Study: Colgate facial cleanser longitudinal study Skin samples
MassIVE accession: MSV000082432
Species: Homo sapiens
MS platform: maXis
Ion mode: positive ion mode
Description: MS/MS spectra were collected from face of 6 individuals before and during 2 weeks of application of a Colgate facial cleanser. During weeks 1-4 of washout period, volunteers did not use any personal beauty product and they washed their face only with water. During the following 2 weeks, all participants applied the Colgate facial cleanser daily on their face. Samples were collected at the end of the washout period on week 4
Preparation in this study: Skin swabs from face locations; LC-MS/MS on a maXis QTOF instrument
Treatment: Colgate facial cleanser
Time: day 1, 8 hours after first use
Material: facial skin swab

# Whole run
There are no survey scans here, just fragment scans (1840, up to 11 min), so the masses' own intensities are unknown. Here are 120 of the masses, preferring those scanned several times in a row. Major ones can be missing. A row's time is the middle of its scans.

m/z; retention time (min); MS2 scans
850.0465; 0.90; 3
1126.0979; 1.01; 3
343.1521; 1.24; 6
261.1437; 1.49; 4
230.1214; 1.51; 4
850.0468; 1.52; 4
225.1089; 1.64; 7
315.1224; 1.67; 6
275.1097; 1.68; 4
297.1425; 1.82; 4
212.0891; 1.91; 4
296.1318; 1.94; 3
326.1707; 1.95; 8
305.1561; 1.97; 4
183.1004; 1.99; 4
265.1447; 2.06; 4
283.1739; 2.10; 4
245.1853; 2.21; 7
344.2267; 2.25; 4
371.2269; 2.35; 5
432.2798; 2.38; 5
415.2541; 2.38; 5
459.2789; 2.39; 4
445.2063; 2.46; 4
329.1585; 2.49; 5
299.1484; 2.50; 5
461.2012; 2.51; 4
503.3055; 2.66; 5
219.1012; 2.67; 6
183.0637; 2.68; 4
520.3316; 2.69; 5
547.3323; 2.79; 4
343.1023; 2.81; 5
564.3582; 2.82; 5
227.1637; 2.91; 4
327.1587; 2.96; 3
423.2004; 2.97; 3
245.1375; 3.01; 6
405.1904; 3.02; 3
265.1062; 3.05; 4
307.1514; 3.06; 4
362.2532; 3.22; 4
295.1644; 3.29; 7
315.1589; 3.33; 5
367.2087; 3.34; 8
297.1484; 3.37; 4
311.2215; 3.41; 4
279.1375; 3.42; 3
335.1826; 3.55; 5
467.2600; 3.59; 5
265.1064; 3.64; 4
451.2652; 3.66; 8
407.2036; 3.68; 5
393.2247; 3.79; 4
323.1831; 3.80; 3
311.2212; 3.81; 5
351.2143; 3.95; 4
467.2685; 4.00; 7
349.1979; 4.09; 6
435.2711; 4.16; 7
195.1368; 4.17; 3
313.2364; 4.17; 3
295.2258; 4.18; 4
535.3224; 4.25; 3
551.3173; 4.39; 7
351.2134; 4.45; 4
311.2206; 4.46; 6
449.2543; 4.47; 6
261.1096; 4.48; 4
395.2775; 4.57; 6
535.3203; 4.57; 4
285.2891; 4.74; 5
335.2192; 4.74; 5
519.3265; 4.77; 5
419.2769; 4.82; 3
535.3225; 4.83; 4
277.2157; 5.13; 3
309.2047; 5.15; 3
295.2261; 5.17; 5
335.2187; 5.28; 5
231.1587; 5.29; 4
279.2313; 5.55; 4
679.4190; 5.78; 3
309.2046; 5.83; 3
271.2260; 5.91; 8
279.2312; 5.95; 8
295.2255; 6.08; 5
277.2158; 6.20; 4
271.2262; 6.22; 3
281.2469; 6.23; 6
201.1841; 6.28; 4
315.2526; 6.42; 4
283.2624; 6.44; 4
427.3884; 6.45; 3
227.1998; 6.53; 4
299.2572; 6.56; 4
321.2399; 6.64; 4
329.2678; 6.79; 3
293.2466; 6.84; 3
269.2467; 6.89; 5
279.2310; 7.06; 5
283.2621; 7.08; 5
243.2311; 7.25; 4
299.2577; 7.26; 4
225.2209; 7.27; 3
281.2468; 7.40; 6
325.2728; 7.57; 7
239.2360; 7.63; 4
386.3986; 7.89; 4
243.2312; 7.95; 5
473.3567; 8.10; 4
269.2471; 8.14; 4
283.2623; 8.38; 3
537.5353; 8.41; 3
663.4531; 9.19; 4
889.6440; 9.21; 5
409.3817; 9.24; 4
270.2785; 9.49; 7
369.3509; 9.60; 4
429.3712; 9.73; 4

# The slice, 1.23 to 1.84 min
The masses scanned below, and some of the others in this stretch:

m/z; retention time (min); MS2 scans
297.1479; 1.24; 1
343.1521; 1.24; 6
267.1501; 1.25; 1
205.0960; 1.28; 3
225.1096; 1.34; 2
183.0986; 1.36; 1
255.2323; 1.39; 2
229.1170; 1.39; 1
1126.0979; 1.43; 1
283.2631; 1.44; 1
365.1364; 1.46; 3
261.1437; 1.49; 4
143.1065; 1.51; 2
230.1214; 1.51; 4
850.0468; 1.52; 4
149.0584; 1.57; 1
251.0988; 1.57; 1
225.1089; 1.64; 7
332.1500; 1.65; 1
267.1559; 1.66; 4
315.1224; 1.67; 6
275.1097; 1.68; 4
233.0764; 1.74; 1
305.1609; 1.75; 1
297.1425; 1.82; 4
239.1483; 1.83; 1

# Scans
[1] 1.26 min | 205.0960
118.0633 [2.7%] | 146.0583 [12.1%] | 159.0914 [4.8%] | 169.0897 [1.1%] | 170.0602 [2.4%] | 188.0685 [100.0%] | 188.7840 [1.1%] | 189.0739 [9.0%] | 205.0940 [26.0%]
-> Composition C11H13N2O2+; not identified further. A better scan would help confirm this.

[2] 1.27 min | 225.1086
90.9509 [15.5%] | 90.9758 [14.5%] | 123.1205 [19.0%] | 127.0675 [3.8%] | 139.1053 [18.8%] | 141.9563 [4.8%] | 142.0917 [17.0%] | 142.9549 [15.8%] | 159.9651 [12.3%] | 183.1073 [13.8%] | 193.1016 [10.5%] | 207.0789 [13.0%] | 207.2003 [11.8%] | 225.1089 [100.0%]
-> Best ion formula, uncertain: C10H18NaO4+. A better scan would help confirm this. Much of the strong signal is not assigned to this ion.

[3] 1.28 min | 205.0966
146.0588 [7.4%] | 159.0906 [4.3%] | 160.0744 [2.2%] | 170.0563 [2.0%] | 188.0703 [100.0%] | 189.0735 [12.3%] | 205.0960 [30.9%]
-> [M+H]+ of C11H12N2O2, probably Tryptophan, NC(Cc1c[nH]c2ccccc12)C(=O)O. Confidence 0.78. Class: Indoles and derivatives.
Peaks:
146.0588: C9H8NO+ (loss of C2H5NO)
159.0906: C10H11N2+ tryptophan immonium
188.0703: C11H10NO2+ (loss of NH3)
205.0960: precursor
Structure candidates for C11H12N2O2 [M+H]+, most likely first:
Tryptophan, NC(Cc1c[nH]c2ccccc12)C(=O)O, p=0.78
something else, p=0.22

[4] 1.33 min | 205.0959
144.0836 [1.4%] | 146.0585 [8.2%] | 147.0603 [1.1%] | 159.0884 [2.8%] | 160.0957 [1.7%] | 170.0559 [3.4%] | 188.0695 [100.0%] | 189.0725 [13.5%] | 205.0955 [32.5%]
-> [M+H]+ of C11H12N2O2, probably Tryptophan, NC(Cc1c[nH]c2ccccc12)C(=O)O. Confidence 0.83. Class: Indoles and derivatives.
Peaks:
146.0585: C9H8NO+ (loss of C2H5NO)
188.0695: C11H10NO2+ (loss of NH3)
205.0955: precursor
Structure candidates for C11H12N2O2 [M+H]+, most likely first:
Tryptophan, NC(Cc1c[nH]c2ccccc12)C(=O)O, p=0.83
something else, p=0.17

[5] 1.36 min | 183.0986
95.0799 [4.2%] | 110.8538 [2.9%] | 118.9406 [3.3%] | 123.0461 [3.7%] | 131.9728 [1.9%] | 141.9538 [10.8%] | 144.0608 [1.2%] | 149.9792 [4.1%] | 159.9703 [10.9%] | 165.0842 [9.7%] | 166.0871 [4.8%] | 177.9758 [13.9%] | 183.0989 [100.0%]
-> Best ion formula, uncertain: C6H11N6O+. A better scan would help confirm this.

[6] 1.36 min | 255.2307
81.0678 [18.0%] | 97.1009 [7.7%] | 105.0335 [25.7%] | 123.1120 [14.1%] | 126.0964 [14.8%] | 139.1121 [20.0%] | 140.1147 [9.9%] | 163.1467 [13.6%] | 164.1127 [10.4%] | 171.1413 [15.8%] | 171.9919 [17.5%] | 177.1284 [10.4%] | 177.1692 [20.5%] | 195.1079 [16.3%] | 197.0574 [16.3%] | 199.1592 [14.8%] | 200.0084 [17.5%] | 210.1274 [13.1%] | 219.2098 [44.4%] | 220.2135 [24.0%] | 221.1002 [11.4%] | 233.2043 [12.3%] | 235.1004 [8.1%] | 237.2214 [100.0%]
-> Likely formula C16H30O2 ([M+H]+, ion C16H31O2+). Much of the strong signal is not assigned to this ion.

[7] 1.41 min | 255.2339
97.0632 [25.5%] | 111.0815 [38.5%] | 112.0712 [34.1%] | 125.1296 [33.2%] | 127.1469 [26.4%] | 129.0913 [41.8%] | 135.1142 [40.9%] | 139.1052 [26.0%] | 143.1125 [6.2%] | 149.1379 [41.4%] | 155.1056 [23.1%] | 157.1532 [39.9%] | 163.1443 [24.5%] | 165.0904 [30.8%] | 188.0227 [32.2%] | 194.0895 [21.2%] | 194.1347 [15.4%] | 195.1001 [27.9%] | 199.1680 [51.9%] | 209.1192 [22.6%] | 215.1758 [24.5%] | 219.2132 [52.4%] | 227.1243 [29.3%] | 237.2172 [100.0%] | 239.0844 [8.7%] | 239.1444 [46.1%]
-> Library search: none. No confident formula. Precursor loses 2 H2O to 219.2132. Low-mass fragments fit 111.0815 C7H11O+.

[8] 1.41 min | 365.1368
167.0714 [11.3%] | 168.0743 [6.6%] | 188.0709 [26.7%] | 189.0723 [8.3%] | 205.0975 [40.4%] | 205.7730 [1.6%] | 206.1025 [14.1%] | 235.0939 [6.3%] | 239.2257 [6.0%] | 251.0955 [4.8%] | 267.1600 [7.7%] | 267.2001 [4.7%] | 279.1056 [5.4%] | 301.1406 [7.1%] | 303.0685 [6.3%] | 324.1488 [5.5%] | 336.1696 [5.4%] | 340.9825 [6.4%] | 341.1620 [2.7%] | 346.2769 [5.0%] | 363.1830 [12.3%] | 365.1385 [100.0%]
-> Best ion formula, uncertain: C20H22NaO5+. Another ion of the same compound would help confirm this.

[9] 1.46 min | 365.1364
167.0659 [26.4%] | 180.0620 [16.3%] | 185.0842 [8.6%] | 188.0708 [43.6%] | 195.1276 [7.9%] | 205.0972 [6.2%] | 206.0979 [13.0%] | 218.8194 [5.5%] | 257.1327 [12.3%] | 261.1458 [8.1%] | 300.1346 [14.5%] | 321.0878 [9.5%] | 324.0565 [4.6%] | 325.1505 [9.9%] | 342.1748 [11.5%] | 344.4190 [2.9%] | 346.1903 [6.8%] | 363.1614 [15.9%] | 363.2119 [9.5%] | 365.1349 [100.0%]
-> Best ion formula, uncertain: C20H22NaO5+. Another ion of the same compound would help confirm this.

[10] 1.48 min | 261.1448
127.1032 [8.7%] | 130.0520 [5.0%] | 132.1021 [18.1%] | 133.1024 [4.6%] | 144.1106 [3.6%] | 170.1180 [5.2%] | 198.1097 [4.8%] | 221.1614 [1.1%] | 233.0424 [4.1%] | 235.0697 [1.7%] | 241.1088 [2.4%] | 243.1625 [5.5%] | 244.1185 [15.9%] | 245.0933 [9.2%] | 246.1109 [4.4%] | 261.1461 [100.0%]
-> [M+H]+ of C11H20N2O5; a weak lead is gamma-Glutamylleucine, CC(C)CC(NC(=O)CCC(N)C(=O)O)C(=O)O or something close to it.

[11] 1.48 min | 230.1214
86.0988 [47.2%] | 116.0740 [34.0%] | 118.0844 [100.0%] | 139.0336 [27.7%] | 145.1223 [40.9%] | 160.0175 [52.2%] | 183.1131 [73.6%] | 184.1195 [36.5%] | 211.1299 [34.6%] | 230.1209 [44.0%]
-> Composition C10H17N2O4+; not identified further. What was isolated is the M+1 isotope of that ion.

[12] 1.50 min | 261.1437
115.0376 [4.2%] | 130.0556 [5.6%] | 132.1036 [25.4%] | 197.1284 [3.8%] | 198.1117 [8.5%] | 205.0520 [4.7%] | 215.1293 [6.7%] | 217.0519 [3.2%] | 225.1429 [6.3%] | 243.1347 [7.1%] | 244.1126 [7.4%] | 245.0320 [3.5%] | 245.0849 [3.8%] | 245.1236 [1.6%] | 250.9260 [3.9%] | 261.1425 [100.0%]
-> Composition C11H21N2O5+; not identified further.

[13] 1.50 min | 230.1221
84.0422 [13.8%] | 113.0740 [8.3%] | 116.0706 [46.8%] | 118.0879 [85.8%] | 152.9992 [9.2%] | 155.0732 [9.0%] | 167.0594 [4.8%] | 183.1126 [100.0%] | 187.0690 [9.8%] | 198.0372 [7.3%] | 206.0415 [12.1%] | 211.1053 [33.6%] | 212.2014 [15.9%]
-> Best ion formula, uncertain: C10H17N2O4+. What was isolated is the M+1 isotope of that ion.

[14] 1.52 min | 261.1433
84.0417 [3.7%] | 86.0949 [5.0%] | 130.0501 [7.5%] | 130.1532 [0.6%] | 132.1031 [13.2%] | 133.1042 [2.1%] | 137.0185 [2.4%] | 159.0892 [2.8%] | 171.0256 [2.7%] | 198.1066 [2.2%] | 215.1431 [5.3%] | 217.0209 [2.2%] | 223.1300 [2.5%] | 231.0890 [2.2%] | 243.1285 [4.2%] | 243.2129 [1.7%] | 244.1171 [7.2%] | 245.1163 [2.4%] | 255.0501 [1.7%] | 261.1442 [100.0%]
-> Composition C11H21N2O5+; not identified further.

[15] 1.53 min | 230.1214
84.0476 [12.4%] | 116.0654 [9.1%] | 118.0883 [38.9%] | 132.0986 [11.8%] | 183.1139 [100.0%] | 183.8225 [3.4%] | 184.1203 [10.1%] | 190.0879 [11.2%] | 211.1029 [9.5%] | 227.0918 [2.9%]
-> Likely formula C10H16N2O4 ([M+H]+, ion C10H17N2O4+). Confidence 0.87. Class: Carboxylic acids and derivatives. What was isolated is the M+1 isotope of that ion.

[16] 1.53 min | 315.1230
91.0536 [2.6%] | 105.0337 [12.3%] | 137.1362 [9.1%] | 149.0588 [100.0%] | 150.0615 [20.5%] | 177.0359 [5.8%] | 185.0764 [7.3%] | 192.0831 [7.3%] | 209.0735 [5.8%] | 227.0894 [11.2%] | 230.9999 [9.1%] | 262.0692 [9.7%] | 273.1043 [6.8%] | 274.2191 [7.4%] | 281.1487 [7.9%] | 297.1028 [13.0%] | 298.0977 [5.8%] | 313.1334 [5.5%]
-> Best ion formula, uncertain: C18H19O5+. A better scan would help confirm this. Confidence 0.77.
Peaks:
105.0337: C7H5O+
149.0588: C9H9O2+
227.0894: C11H15O5+ (loss of C7H4)

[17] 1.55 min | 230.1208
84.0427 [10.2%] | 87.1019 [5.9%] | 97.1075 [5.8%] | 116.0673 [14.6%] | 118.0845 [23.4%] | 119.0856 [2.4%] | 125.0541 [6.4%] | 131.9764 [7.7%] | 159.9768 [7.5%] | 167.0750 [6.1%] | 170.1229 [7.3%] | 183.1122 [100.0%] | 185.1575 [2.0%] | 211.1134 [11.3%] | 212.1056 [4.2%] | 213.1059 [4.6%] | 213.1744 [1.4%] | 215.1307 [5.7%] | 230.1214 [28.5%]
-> Likely formula C10H16N2O4 ([M+H]+, ion C10H17N2O4+). What was isolated is the M+1 isotope of that ion. Confidence 0.75.

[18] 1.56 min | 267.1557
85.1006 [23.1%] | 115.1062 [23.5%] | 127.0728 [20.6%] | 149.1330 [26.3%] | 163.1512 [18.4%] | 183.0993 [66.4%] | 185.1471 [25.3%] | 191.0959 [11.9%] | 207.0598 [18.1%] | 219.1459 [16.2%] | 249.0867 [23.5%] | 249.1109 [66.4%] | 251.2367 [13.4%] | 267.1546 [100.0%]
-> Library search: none. No confident formula. Low-mass fragments fit 85.1006 C6H13+.

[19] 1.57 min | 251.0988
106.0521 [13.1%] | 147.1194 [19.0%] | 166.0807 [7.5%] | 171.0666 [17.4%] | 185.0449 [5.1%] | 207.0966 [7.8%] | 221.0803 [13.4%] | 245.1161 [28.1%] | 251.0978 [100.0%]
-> Best ion formula, uncertain: C10H16N2NaO4+. A better scan would help confirm this.

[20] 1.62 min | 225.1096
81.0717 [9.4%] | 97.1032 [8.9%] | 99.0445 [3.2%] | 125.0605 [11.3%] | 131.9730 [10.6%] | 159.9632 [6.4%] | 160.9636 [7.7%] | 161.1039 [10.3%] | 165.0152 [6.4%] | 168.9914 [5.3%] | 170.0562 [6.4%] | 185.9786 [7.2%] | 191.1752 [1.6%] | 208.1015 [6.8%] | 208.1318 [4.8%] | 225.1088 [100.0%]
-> Best ion formula, uncertain: C10H18NaO4+. A better scan would help confirm this.

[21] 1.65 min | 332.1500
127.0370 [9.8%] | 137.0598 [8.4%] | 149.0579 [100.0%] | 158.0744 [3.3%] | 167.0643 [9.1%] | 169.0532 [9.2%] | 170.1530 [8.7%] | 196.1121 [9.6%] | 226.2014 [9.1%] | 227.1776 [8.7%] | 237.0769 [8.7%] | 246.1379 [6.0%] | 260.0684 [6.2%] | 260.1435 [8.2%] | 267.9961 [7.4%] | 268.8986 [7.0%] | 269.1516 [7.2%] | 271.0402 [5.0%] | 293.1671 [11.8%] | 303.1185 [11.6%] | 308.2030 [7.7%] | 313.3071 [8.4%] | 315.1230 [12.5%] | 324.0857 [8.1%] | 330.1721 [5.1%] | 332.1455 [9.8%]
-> Best ion formula, uncertain: C18H22NO5+. Much of the strong signal is not assigned to this ion.

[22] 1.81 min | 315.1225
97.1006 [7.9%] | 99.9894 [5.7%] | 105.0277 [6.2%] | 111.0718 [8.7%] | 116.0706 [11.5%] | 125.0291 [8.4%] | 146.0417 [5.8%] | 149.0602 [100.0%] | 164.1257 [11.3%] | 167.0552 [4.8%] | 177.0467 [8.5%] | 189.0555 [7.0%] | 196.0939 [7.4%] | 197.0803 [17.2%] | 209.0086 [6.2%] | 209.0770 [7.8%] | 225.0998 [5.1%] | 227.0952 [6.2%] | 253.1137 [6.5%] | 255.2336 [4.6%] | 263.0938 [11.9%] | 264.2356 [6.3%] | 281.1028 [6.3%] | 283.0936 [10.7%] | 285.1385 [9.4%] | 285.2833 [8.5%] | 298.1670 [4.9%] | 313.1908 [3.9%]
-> Likely formula C18H18O5 ([M+H]+, ion C18H19O5+). Confidence 0.83.
Peaks:
97.1006: C7H13+
149.0602: C9H9O2+
189.0555: C11H9O3+
197.0803: C10H13O4+

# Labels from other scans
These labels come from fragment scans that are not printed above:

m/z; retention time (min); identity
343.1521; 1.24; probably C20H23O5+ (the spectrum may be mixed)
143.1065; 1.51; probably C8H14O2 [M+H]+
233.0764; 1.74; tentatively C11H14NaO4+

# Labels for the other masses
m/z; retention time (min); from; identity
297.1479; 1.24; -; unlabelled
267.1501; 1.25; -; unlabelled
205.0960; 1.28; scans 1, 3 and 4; likely Tryptophan, C11H12N2O2 [M+H]+
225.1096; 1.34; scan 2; tentatively C10H18NaO4+ (the spectrum may be mixed)
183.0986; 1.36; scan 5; tentatively C6H11N6O+
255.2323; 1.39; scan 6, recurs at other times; probably C16H30O2 [M+H]+ (the spectrum may be mixed) (perhaps background, or a peak's tail)
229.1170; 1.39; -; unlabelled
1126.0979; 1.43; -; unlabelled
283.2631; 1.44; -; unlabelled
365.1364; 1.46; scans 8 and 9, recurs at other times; tentatively C20H22NaO5+ (perhaps background, or a peak's tail)
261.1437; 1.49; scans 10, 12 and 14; tentatively gamma-Glutamylleucine or an isomer, C11H20N2O5 [M+H]+
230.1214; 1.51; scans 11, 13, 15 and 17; perhaps an isotope peak of C10H17N2O4+
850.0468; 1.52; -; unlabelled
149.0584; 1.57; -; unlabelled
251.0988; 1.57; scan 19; tentatively C10H16N2NaO4+
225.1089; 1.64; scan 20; tentatively C10H18NaO4+
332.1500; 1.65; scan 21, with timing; probably [M+NH4]+ of the molecule that gives 315.1224 (C18H18O5)
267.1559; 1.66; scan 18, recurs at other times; unlabelled (perhaps background, or a peak's tail)
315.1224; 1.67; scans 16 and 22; probably C18H18O5 [M+H]+
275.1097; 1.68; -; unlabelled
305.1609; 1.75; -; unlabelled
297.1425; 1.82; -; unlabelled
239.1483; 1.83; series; likely a PEG-type polymer or detergent, one of a series with steps of C2H4O

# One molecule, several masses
- At 1.67 min, 2 masses probably come from one molecule, C18H18O5: 315.1224 [M+H]+ and 332.1500 [M+NH4]+.